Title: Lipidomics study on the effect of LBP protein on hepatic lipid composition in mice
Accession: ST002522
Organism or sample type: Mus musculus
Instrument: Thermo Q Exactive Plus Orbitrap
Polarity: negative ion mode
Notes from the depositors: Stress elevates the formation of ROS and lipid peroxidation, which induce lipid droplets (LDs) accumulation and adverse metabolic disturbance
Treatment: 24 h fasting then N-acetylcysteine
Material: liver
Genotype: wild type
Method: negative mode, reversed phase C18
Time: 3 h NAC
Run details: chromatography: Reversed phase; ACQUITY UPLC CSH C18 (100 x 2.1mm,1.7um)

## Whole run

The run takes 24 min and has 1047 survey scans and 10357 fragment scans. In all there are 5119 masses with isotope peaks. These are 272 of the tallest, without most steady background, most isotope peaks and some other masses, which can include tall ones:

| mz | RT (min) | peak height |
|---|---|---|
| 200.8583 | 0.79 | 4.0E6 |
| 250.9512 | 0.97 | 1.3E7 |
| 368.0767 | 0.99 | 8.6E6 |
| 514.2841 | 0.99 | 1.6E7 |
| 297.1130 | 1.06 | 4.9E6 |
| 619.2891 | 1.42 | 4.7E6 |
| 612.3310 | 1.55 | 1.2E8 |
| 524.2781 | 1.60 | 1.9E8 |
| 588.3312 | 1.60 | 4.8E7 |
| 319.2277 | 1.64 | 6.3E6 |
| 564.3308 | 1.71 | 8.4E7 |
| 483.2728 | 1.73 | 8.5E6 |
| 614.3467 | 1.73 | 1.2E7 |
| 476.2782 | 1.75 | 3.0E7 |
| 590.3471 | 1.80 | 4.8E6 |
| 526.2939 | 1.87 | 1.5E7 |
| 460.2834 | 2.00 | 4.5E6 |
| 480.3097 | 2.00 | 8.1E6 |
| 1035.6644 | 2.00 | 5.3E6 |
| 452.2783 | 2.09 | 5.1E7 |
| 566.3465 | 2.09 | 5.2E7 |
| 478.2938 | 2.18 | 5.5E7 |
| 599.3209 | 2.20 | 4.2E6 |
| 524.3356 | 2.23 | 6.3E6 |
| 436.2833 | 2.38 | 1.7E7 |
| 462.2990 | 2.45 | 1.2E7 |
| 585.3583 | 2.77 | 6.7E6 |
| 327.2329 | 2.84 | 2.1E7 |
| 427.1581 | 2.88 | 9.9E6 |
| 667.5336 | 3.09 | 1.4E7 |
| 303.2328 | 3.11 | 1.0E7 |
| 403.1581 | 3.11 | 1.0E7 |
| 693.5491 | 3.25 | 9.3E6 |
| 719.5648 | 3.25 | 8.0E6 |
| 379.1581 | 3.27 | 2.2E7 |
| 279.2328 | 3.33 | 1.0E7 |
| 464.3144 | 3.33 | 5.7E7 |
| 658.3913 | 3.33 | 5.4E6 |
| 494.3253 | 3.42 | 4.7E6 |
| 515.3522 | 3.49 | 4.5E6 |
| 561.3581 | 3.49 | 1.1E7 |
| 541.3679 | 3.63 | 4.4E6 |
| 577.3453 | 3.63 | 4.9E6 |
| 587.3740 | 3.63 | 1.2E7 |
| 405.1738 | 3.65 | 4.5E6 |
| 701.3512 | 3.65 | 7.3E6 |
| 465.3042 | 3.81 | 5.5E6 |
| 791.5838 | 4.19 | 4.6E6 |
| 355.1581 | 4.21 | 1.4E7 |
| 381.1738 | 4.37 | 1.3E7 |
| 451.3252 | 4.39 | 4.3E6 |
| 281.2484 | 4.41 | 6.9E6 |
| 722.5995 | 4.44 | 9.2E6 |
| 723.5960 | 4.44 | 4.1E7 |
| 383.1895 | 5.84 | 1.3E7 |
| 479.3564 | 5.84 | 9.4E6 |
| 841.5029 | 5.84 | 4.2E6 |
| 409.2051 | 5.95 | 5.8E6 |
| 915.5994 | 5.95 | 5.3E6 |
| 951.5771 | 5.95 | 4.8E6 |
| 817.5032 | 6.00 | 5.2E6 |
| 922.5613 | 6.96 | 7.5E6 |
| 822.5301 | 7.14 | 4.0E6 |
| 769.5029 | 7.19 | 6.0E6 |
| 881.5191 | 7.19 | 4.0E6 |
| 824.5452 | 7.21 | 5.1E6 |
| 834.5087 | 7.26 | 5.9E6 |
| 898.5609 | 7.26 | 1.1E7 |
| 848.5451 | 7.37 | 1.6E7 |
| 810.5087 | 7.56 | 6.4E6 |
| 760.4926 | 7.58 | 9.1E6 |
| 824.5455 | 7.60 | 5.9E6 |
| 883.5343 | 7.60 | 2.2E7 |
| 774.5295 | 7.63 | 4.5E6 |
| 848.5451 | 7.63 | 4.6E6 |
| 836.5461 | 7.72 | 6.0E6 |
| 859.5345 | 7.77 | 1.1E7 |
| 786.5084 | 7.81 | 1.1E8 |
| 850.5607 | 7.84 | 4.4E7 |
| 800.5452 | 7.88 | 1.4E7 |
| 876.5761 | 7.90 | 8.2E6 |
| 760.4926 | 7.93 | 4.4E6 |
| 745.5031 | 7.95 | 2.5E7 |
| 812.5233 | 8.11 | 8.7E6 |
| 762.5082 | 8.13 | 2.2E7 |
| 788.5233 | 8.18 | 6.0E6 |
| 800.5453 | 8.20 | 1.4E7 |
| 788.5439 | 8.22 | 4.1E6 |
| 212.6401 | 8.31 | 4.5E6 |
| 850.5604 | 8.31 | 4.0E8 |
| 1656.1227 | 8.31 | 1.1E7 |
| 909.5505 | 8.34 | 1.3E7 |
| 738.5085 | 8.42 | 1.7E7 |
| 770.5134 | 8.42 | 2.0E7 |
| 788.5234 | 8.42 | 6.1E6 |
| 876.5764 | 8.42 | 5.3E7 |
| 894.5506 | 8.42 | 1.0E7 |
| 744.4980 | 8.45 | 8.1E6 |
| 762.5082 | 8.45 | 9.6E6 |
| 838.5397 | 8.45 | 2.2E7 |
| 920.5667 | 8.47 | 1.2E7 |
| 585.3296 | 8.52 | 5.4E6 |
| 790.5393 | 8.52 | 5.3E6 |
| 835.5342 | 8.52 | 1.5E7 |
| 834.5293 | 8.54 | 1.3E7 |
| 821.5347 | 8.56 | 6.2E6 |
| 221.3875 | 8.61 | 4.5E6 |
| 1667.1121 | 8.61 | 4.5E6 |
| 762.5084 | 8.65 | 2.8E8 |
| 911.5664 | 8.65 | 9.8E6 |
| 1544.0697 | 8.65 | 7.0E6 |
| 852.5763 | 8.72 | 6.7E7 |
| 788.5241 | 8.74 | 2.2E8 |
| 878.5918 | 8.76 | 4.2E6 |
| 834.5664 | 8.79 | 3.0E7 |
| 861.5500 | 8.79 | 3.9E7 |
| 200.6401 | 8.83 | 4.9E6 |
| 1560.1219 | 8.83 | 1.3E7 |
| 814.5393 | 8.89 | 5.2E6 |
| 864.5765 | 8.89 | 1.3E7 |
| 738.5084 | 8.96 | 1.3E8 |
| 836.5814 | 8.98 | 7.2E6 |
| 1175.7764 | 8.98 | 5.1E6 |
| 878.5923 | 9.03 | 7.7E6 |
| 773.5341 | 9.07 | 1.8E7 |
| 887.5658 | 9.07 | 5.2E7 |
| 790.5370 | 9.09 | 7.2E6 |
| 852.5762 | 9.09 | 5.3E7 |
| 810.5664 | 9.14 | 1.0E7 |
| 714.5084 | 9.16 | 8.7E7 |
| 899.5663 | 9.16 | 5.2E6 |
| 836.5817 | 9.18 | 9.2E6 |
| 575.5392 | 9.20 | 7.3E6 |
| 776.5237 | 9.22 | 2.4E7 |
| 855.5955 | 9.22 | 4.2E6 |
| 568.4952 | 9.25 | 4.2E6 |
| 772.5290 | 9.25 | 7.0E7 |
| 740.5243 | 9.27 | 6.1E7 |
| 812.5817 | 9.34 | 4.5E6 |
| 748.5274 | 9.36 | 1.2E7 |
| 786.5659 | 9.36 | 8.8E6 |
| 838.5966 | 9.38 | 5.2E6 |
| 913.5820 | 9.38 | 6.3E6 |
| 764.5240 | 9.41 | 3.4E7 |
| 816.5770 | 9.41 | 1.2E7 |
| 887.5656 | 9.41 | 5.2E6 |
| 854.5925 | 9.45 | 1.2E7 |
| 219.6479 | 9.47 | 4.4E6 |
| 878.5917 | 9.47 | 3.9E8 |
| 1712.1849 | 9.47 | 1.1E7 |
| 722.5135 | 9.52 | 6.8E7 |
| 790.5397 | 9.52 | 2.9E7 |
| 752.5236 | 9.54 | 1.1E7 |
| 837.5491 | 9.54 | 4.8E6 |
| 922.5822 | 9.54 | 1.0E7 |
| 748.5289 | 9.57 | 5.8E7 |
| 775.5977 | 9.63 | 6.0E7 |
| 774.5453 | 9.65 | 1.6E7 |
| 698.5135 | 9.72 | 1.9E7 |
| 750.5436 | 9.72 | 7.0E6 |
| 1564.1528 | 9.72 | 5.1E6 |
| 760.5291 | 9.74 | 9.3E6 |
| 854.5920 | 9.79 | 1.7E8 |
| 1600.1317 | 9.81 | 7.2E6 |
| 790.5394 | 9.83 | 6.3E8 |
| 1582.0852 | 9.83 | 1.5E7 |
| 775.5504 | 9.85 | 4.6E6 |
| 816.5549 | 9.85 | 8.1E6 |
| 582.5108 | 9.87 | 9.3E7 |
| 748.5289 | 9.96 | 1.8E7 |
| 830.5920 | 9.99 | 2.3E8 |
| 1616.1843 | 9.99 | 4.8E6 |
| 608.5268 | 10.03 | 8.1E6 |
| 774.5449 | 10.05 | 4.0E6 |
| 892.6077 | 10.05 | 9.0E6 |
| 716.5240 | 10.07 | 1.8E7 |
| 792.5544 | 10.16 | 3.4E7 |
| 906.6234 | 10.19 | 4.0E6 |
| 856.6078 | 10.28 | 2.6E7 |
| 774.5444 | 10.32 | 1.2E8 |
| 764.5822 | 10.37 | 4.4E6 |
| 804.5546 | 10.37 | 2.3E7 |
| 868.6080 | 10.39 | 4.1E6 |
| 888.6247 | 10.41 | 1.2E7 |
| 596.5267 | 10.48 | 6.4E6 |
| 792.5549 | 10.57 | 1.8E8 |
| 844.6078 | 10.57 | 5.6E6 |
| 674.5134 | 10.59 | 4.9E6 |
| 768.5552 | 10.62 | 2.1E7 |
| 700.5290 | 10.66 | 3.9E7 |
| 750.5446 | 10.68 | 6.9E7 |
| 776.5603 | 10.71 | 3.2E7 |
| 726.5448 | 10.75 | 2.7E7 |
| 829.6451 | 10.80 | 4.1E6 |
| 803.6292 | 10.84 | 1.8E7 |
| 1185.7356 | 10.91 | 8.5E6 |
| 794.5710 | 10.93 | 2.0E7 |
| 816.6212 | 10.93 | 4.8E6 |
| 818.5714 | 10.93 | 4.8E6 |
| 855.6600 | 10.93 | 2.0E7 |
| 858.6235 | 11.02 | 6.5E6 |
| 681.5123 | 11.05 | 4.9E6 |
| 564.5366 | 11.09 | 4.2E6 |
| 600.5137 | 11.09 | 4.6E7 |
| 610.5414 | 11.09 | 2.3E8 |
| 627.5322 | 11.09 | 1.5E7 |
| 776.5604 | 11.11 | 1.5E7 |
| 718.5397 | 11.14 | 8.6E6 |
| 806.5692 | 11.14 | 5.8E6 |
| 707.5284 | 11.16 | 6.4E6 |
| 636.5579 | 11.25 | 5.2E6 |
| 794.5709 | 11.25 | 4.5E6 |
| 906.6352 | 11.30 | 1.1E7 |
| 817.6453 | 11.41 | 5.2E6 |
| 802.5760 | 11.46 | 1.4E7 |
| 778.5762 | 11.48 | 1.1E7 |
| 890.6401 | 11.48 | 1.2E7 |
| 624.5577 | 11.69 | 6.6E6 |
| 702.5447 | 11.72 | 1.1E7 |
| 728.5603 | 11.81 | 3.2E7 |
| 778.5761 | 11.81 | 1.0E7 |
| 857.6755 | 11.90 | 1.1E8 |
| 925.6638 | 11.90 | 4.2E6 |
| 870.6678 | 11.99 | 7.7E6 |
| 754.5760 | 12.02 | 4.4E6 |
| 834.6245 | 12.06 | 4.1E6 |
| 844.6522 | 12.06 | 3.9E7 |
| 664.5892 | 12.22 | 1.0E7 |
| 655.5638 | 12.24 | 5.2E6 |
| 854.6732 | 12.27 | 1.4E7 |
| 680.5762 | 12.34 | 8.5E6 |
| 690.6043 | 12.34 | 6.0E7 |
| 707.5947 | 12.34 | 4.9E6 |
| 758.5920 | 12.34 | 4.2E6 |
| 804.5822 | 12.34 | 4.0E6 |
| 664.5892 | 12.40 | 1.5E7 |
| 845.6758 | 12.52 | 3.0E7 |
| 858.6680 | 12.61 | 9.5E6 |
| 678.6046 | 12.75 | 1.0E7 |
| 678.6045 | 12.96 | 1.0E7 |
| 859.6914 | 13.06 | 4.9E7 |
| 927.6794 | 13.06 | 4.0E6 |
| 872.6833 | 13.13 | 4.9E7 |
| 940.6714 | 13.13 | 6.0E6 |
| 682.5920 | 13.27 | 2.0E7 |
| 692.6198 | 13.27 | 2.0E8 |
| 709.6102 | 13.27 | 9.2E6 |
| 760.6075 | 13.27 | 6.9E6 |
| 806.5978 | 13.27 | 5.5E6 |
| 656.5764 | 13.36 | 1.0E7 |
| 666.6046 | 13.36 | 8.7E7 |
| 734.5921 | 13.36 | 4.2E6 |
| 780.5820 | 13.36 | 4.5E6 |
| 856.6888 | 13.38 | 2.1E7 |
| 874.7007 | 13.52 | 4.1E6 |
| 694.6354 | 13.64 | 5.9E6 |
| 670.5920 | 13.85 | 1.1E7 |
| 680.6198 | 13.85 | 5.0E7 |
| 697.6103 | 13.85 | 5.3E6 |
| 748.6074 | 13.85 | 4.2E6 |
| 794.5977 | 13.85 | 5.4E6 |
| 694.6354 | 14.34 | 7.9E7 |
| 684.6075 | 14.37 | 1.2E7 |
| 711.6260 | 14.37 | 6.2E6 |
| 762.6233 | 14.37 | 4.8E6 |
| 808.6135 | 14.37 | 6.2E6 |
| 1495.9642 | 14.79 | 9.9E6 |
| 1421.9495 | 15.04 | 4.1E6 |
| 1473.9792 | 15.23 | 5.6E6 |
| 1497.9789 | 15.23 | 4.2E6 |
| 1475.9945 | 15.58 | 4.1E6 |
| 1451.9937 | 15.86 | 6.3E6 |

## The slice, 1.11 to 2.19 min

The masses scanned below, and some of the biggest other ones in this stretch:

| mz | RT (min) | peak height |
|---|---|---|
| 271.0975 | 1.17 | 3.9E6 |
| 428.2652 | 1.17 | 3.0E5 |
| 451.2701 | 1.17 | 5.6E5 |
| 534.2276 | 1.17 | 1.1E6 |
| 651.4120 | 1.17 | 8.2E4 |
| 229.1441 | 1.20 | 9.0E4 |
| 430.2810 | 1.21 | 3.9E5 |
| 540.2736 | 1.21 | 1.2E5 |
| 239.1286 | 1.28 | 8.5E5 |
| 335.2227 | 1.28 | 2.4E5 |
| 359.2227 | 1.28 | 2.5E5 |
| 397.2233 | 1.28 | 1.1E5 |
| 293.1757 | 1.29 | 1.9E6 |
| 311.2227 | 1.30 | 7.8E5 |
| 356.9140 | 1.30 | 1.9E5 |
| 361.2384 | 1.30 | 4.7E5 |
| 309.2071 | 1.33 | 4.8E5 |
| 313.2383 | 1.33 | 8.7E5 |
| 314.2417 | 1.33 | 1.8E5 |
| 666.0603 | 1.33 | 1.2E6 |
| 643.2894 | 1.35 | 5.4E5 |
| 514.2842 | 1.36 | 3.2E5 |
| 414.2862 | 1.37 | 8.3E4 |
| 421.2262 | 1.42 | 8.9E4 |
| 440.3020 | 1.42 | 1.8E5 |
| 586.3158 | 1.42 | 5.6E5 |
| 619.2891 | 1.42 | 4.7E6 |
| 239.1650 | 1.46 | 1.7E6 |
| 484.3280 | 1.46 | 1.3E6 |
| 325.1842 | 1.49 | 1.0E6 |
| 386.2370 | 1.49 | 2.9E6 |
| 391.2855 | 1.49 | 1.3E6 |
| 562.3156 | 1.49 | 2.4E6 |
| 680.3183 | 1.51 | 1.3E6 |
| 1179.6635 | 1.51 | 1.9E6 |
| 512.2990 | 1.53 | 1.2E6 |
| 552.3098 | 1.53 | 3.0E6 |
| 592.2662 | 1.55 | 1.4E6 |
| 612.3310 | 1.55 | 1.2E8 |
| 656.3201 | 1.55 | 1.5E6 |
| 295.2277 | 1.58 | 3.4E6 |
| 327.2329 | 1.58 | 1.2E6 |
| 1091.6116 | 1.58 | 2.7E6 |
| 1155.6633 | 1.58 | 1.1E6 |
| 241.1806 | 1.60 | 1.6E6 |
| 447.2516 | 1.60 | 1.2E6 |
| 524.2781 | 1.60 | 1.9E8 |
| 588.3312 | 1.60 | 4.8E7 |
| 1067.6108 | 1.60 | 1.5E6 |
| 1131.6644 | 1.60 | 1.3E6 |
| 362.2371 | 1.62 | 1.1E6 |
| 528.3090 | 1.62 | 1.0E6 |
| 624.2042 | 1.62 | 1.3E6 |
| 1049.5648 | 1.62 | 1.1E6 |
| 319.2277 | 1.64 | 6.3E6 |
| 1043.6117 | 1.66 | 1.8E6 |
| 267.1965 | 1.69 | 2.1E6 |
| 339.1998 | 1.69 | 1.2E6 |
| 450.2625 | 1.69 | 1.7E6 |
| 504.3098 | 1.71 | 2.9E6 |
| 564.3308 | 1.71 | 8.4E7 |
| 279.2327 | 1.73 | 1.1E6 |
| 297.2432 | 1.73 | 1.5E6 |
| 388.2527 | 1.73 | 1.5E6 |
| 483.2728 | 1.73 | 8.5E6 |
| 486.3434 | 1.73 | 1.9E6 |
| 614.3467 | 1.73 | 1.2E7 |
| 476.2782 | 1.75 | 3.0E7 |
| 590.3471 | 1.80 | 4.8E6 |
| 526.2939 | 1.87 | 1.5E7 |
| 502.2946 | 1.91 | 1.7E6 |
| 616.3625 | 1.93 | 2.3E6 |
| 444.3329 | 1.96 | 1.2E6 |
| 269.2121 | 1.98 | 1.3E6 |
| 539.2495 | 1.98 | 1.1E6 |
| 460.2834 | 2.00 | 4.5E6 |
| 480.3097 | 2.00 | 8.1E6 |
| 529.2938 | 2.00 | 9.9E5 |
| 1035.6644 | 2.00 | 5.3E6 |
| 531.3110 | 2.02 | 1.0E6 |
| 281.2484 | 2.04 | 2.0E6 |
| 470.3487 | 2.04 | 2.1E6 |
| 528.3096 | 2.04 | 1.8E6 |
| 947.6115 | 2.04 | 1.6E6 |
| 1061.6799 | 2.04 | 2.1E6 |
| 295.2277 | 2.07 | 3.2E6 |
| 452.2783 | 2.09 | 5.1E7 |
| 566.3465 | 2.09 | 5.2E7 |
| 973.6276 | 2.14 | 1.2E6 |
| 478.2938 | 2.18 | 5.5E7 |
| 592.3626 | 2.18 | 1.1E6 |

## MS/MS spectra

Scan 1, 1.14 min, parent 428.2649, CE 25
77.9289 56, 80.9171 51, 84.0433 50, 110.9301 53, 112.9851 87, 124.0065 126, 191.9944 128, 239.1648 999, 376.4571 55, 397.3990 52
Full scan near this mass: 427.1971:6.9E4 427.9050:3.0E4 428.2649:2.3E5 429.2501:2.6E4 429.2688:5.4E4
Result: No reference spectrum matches. Candidate ion formulas, none certain: C22H38NO7- 0.35.

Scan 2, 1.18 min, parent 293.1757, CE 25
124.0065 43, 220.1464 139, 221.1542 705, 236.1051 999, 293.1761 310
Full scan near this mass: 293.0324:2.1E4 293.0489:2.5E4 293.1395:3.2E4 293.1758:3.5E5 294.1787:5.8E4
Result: Composition C17H25O4-; not identified further. Estimated probability 1.00.
Peak assignments: 293.1761 C17H25O4- precursor; 236.1051 C13H16O4-•; 221.1542 C14H21O2- (C3H4O2 lost); 220.1464 C14H20O2-•

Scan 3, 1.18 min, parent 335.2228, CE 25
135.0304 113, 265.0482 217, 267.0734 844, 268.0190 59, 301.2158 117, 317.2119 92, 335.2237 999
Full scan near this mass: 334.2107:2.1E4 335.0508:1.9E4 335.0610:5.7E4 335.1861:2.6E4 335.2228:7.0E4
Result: C20H31O4-; most likely C20H32O4 as [M-H]-. No structure assigned. The spectrum may be mixed.

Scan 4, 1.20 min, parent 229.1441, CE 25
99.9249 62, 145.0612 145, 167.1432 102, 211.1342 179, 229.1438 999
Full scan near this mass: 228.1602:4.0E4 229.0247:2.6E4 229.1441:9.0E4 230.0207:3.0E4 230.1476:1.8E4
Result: Ion formula probably C12H21O4-. Estimated probability 0.52.
Peak assignments: 229.1438 C12H21O4- precursor; 211.1342 C12H19O3- (H2O lost); 167.1432 C11H19O- (CH2O3 lost)
Candidates for C12H22O4 [M-H]-, with the chance of each: Dodecanedioic acid, O=C(O)CCCCCCCCCCC(=O)O 41%; something else 59%

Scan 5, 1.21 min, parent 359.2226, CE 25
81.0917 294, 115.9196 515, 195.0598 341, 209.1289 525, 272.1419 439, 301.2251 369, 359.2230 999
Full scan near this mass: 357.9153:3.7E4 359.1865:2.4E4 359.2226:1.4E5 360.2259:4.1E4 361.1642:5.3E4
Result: Ion formula probably C22H31O4-. Another ion of the same compound would help confirm this.

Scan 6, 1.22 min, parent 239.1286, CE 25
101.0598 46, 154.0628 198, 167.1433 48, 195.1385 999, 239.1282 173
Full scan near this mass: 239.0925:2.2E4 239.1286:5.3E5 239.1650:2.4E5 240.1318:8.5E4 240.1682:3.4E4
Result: C13H19O4-; most likely C13H20O4 as [M-H]-. No structure assigned. Estimated probability 0.98.
Peak assignments: 239.1282 C13H19O4- precursor; 195.1385 C12H19O2- (CO2 lost); 167.1433 C11H19O- (C2O3 lost); 154.0628 C8H10O3-•; 101.0598 C5H9O2- (C8H10O2 lost)
Candidates for C13H20O4 [M-H]-, with the chance of each: CC(C)CC(=O)C1=C(O)C(CC(C)C)OC1=O 7%; CC(C)(C)C(=O)C1(O)OC(=O)C=C1C(C)(C)C (in silico) 7%; something else 86%

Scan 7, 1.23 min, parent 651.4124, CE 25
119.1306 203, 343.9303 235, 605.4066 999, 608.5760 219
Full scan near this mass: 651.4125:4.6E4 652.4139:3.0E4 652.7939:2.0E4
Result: Ion formula probably C36H59O10-. Estimated probability 0.86.
Peak assignments: 605.4066 C35H57O8- (CH2O2 lost)

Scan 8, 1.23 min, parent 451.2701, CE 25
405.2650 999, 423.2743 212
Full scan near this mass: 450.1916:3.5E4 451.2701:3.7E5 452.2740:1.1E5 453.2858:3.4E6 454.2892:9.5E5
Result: Composition C25H39O7-; not identified further. Estimated probability 1.00. Class: Steroids and steroid derivatives.
Peak assignments: 423.2743 C24H39O6- (CO lost); 405.2650 C24H37O5- (CH2O2 lost)

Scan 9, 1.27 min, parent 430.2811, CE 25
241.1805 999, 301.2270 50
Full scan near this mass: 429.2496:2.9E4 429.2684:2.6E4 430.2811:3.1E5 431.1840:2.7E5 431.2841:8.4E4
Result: Composition C22H40NO7-; not identified further. Estimated probability 0.90.
Peak assignments: 241.1805 C14H25O3- (C8H15NO4 lost)

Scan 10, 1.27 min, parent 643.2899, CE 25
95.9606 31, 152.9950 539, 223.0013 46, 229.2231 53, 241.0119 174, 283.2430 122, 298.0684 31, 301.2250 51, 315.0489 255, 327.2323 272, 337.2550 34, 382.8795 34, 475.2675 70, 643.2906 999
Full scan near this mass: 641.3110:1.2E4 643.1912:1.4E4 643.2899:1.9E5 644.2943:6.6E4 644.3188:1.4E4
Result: Level 3: LPI 22:6 | C31H49O12P | [M-H]-.
Peak assignments: 643.2906 C31H48O12P- precursor; 327.2323 C22H31O2-; 315.0489 C9H16O10P-; 283.2430 C21H31-; 241.0119 C6H10O8P-; 223.0013 C6H8O7P-; 152.9950 C3H6O5P-

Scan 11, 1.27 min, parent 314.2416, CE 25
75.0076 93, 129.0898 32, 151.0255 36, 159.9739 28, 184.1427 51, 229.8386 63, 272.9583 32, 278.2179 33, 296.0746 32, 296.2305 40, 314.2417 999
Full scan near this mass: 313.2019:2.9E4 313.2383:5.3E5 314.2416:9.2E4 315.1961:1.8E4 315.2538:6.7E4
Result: Ion formula probably C18H33O4-. What was isolated is the M+1 isotope of that ion.

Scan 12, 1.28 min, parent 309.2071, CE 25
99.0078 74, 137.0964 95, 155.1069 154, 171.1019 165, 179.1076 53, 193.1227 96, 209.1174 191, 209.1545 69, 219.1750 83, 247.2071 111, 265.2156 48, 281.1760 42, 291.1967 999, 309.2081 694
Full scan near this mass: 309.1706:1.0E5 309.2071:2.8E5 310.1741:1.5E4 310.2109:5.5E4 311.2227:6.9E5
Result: C18H29O4-; most likely C18H30O4 as [M-H]-. No structure assigned. Estimated probability 0.96.
Peak assignments: 309.2081 C18H29O4- precursor; 291.1967 C18H27O3- (H2O lost); 281.1760 C16H25O4- (C2H4 lost); 247.2071 C17H27O- (CH2O3 lost); 219.1750 C15H23O- (C3H6O3 lost); 209.1545 C13H21O2- (C5H8O2 lost); 209.1174 C12H17O3- (C6H12O lost); 193.1227 C12H17O2- (C6H12O2 lost); 179.1076 C11H15O2- (C7H14O2 lost); 171.1019 C9H15O3- (C9H14O lost); 155.1069 C9H15O2- (C9H14O2 lost); 137.0964 C9H13O- (C9H16O3 lost); 99.0078 C4H3O3-

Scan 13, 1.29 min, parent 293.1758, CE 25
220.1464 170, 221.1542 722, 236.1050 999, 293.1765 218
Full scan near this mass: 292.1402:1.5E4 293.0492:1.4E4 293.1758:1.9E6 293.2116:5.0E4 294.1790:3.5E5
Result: Composition C17H25O4-; not identified further. Estimated probability 1.00.
Peak assignments: 293.1765 C17H25O4- precursor; 236.1050 C13H16O4-•; 221.1542 C14H21O2- (C3H4O2 lost); 220.1464 C14H20O2-•

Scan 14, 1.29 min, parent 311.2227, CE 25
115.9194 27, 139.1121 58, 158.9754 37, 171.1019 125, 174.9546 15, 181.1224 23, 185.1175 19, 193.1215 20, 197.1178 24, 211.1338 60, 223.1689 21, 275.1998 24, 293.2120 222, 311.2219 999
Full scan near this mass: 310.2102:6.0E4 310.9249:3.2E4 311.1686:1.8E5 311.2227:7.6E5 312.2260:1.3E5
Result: Composition C18H31O4-; not identified further. Estimated probability 1.00.
Peak assignments: 311.2219 C18H31O4- precursor; 293.2120 C18H29O3- (H2O lost); 211.1338 C12H19O3- (C6H12O lost); 197.1178 C11H17O3- (C7H14O lost); 185.1175 C10H17O3- (C8H14O lost); 181.1224 C11H17O2- (C7H14O2 lost); 171.1019 C9H15O3- (C9H16O lost); 139.1121 C9H15O- (C9H16O3 lost)

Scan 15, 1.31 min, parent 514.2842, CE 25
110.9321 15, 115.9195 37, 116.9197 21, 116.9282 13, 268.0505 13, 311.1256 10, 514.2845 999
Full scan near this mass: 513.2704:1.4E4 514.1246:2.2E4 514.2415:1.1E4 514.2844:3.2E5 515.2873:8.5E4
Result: Ion formula probably C26H44NO7S-. A better scan would help confirm this.

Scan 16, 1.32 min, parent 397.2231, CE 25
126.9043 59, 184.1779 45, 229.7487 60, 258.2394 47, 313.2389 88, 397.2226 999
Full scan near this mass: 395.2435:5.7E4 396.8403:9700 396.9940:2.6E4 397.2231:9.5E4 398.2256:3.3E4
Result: Ion formula probably C21H33O7-.

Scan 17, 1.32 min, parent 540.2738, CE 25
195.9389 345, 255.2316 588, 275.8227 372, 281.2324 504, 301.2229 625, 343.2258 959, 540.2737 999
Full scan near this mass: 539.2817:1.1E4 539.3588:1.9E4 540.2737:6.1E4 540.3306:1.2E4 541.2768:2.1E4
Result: Composition C27H43NO8P-; not identified further. A better scan would help confirm this.

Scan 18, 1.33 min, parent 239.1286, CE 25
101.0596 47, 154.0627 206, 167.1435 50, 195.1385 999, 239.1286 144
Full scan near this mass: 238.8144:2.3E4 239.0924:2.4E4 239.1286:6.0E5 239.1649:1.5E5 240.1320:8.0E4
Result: C13H19O4-; most likely C13H20O4 as [M-H]-. No structure assigned. Estimated probability 0.98.
Peak assignments: 239.1286 C13H19O4- precursor; 195.1385 C12H19O2- (CO2 lost); 167.1435 C11H19O- (C2O3 lost); 154.0627 C8H10O3-•
Candidates for C13H20O4 [M-H]-, with the chance of each: CC(C)CC(=O)C1=C(O)C(CC(C)C)OC1=O 7%; CC(C)(C)C(=O)C1(O)OC(=O)C=C1C(C)(C)C (in silico) 7%; something else 86%

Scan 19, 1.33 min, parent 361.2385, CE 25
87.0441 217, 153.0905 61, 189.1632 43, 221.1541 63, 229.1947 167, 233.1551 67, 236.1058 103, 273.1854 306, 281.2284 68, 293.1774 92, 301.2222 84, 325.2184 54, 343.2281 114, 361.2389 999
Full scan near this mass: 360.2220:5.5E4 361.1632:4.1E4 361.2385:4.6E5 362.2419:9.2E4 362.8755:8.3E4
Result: C22H33O4-; most likely C22H34O4 as [M-H]-. No structure assigned. Estimated probability 0.98. Class: Fatty Acyls.
Peak assignments: 361.2389 C22H33O4- precursor; 343.2281 C22H31O3- (H2O lost); 273.1854 C18H25O2- (C4H8O2 lost); 236.1058 C13H16O4-•; 233.1551 C15H21O2- (C7H12O2 lost); 221.1541 C14H21O2- (C8H12O2 lost); 87.0441 C4H7O2-

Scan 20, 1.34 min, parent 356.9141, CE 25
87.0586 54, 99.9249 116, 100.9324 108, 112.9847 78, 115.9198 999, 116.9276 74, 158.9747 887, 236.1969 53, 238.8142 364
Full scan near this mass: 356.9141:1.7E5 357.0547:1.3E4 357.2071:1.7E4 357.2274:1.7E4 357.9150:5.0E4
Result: Likely inorganic or metal-containing ion. Estimated probability 0.80.

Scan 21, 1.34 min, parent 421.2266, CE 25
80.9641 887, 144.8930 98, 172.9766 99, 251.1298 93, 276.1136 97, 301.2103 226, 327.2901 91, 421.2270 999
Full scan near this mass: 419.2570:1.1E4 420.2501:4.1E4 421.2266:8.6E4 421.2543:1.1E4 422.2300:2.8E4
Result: Ion formula probably C20H37O7S-.

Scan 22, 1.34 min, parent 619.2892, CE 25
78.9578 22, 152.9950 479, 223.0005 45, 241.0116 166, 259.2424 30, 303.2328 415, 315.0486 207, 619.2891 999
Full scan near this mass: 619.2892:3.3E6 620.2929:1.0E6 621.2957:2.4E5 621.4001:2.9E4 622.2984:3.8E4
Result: Lipid: LPI 20:4 (C29H49O12P, [M-H]-).
Peak assignments: 619.2891 C29H48O12P- precursor; 315.0486 C9H16O10P-; 303.2328 C20H31O2-; 259.2424 C19H31-; 241.0116 C6H10O8P-; 223.0005 C6H8O7P-; 152.9950 C3H6O5P-

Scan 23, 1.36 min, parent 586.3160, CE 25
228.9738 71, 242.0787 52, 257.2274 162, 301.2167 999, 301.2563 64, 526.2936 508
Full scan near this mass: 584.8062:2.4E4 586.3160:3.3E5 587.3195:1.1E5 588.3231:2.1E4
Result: lysophosphatidylcholine; LPC 20:5; C28H48NO7P; [M+HCOO]-. Double-bond position and branching are not determined.
Peak assignments: 526.2936 C27H45NO7P- (C2H4O2 lost); 301.2167 C20H29O2-; 257.2274 C19H29-; 242.0787 C7H17NO6P-

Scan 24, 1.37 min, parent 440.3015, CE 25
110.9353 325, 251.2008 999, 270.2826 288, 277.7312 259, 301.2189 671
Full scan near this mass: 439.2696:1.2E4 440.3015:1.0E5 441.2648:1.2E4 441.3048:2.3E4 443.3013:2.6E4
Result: Ion formula probably C24H42NO6-. Another ion of the same compound would help confirm this.

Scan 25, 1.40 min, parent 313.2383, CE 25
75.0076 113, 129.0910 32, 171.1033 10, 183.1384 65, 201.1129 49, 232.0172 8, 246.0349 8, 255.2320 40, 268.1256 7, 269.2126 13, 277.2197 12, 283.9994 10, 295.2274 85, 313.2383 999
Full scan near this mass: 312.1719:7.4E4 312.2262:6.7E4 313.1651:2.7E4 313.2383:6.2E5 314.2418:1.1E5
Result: C18H33O4-; most likely C18H34O4 as [M-H]-. No structure assigned. Estimated probability 0.92.
Peak assignments: 313.2383 C18H33O4- precursor; 295.2274 C18H31O3- (H2O lost); 269.2126 C16H29O3- (C2H4O lost); 255.2320 C16H31O2- (C2H2O2 lost); 201.1129 C10H17O4- (C8H16 lost); 183.1384 C11H19O2- (C7H14O2 lost); 171.1033 C9H15O3- (C9H18O lost); 129.0910 C7H13O2- (C11H20O2 lost)

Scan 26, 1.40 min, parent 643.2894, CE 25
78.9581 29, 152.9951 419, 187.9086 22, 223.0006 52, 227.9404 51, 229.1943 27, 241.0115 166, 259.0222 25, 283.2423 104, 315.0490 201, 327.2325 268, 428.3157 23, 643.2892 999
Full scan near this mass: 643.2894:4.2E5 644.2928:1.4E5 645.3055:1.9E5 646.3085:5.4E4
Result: LPI 22:6, C31H49O12P, [M-H]-; lysophosphatidylinositol by its class-specific fragments. The chain is known only by its carbons and double bonds.
Peak assignments: 643.2892 C31H48O12P- precursor; 327.2325 C22H31O2-; 315.0490 C9H16O10P-; 283.2423 C21H31-; 259.0222 C6H12O9P-; 241.0115 C6H10O8P-; 223.0006 C6H8O7P-; 152.9951 C3H6O5P-; 78.9581 O3P-

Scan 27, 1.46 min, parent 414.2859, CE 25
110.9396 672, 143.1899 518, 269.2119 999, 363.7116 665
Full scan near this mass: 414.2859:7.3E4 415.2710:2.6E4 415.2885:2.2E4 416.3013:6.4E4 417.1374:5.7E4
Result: Ion formula probably C22H40NO6-. Much of the strong signal is not assigned to this ion.

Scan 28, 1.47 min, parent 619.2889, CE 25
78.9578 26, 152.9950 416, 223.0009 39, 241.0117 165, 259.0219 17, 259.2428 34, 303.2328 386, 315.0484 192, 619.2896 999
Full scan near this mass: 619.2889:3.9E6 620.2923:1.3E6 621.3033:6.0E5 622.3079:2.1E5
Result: Lipid: LPI 20:4 (C29H49O12P, [M-H]-).
Peak assignments: 619.2896 C29H48O12P- precursor; 315.0484 C9H16O10P-; 303.2328 C20H31O2-; 259.2428 C19H31-; 259.0219 C6H12O9P-; 241.0117 C6H10O8P-; 223.0009 C6H8O7P-; 152.9950 C3H6O5P-

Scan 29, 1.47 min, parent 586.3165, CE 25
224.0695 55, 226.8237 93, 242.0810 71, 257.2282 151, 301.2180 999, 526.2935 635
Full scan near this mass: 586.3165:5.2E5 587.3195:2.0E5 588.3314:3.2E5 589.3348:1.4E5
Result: [M+HCOO]- of LPC 20:5, C28H48NO7P (rule-based lipid annotation).
Peak assignments: 526.2935 C27H45NO7P- (C2H4O2 lost); 257.2282 C19H29-; 224.0695 C7H15NO5P-

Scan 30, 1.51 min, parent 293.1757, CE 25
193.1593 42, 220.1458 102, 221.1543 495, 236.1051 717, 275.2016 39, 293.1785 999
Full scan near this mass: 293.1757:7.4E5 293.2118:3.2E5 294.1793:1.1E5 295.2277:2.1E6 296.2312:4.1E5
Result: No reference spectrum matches. Candidate ion formulas, none certain: C17H25O4- 0.90. Assuming C17H25O4-: fragments: 221.1543 C14H21O2-, 193.1593 C13H21O-.

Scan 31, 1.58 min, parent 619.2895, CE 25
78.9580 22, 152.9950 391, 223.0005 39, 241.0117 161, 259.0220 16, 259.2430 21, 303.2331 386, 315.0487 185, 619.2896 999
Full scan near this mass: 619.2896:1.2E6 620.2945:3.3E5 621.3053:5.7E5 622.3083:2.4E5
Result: lysophosphatidylinositol; LPI 20:4; C29H49O12P; [M-H]-. The chain is known only by its carbons and double bonds.
Peak assignments: 619.2896 C29H48O12P- precursor; 315.0487 C9H16O10P-; 303.2331 C20H31O2-; 259.2430 C19H31-; 259.0220 C6H12O9P-; 241.0117 C6H10O8P-; 223.0005 C6H8O7P-; 152.9950 C3H6O5P-; 78.9580 O3P-

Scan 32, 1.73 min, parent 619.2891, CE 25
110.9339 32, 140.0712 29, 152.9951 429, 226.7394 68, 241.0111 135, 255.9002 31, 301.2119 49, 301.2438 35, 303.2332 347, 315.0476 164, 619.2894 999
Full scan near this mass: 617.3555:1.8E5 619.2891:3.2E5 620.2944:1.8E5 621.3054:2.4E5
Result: Fragments are those of a lysophosphatidylinositol. Mass fits LPI 20:4, C29H49O12P, as [M-H]-. Double-bond position and branching are not determined.
Peak assignments: 619.2894 C29H48O12P- precursor; 315.0476 C9H16O10P-; 303.2332 C20H31O2-; 241.0111 C6H10O8P-; 152.9951 C3H6O5P-

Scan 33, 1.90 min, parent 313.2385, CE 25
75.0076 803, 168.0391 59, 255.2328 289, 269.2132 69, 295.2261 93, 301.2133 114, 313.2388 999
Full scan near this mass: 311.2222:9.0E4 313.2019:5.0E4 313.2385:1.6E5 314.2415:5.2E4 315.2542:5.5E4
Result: C18H33O4-; most likely C18H34O4 as [M-H]-. No structure assigned.

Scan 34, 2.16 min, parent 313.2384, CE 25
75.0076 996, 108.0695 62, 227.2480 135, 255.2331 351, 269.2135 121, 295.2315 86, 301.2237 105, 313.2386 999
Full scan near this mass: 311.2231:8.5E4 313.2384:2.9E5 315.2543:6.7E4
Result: Composition C18H33O4-; not identified further. A better scan would help confirm this.

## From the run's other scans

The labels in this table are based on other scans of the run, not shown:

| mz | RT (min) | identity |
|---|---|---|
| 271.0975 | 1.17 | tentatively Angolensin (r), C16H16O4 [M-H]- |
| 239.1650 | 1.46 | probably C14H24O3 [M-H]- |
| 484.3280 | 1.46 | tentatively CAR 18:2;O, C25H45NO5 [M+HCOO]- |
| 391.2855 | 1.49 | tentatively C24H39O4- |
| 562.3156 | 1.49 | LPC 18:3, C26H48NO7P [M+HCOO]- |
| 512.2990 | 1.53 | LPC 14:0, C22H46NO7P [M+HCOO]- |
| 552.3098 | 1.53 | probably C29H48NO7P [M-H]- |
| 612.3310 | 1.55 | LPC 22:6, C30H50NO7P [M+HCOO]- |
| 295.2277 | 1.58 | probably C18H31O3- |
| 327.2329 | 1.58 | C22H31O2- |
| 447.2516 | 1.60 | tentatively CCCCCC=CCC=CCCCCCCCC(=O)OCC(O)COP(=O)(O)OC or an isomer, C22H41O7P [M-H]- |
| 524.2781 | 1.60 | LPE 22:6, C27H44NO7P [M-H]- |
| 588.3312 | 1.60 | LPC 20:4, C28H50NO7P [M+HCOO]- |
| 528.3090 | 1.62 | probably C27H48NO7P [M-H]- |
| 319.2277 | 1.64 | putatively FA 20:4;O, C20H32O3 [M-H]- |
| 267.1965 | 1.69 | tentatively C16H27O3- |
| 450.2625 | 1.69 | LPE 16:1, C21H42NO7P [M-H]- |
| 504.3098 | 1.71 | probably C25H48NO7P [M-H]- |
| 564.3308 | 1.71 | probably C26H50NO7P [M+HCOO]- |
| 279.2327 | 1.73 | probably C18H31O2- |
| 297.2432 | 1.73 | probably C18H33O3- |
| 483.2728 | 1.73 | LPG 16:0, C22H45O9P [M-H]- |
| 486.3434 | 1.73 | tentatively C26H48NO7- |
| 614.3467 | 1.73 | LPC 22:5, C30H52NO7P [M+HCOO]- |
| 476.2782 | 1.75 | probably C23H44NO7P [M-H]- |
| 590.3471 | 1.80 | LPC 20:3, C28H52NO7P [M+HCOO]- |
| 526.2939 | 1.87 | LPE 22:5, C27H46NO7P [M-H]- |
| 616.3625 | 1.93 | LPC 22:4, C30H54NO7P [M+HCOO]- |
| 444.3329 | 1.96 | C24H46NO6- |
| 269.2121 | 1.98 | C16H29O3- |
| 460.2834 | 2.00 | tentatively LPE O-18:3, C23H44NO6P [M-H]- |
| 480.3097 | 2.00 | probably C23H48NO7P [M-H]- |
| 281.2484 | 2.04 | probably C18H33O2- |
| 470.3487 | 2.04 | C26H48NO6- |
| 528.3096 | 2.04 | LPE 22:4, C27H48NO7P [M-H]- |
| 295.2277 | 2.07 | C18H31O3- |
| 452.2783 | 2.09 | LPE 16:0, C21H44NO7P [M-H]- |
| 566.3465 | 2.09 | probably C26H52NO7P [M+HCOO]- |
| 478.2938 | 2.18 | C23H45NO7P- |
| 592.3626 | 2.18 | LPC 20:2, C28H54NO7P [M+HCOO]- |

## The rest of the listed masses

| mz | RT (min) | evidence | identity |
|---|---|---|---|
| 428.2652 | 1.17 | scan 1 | unlabelled |
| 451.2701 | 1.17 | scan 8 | C25H39O7- |
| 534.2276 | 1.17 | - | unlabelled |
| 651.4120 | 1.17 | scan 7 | tentatively C36H59O10- |
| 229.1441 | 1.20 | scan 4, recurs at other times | tentatively C12H21O4- (perhaps background, or a peak's tail) |
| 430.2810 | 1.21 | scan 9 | C22H40NO7- |
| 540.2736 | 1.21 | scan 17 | probably C27H43NO8P- |
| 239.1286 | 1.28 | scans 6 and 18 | probably C13H20O4 [M-H]- |
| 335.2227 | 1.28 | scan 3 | probably C20H32O4 [M-H]- (the spectrum may be mixed) |
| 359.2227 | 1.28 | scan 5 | tentatively C22H31O4- |
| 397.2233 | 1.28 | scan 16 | tentatively C21H33O7- |
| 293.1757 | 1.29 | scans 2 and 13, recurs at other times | C17H25O4- (perhaps background, or a peak's tail) |
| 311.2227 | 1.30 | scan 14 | C18H31O4- |
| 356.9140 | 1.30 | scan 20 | probably an inorganic or metal-containing ion |
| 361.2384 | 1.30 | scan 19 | probably C22H34O4 [M-H]- |
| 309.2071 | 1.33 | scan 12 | probably C18H30O4 [M-H]- |
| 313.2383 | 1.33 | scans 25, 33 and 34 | probably C18H34O4 [M-H]- |
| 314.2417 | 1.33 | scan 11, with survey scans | probably an isotope peak of 313.2383 |
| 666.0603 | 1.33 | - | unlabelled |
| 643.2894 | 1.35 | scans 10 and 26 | LPI 22:6, C31H49O12P [M-H]- |
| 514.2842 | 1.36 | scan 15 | tentatively C26H44NO7S- |
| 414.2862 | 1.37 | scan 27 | tentatively C22H40NO6- (the spectrum may be mixed) |
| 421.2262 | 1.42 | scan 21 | tentatively C20H37O7S- |
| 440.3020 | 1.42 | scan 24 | tentatively C24H42NO6- |
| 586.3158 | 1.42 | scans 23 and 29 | LPC 20:5, C28H48NO7P [M+HCOO]- |
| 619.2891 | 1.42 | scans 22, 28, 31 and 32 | LPI 20:4, C29H49O12P [M-H]- |
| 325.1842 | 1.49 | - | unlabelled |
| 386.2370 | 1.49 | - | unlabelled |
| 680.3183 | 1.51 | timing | probably [M+HCOO+HCOONa]- of the molecule that gives 612.3310 (LPC 22:6) |
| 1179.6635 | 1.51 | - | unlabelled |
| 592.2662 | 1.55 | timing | probably [M-H+HCOONa]- of the molecule that gives 524.2781 (LPE 22:6) |
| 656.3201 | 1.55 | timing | probably [M+HCOO+HCOONa]- of the molecule that gives 588.3312 (LPC 20:4) |
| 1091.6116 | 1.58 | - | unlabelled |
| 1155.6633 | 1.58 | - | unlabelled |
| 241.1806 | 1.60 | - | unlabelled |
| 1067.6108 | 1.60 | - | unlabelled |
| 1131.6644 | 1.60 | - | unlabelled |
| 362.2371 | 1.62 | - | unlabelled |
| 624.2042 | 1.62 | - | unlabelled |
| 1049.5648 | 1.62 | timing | probably [2M-H]- of the molecule that gives 524.2781 (LPE 22:6) |
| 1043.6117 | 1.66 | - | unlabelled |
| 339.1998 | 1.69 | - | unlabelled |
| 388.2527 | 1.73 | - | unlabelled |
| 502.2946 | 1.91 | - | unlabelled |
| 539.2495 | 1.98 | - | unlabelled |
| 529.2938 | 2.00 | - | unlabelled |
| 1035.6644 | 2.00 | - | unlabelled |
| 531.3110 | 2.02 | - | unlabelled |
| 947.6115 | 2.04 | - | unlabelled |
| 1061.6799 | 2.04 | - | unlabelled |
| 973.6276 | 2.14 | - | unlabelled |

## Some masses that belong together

- At 1.55 min, 2 masses probably come from one molecule, LPC 22:6 (C30H50NO7P): 612.3310 [M+HCOO]- and 680.3183 [M+HCOO+HCOONa]-.
- At 1.60 min, 3 masses probably come from one molecule, LPE 22:6 (C27H44NO7P): 524.2781 [M-H]-, 592.2662 [M-H+HCOONa]- and 1049.5648 [2M-H]-.
- At 1.60 min, 2 masses probably come from one molecule, LPC 20:4 (C28H50NO7P): 588.3312 [M+HCOO]- and 656.3201 [M+HCOO+HCOONa]-.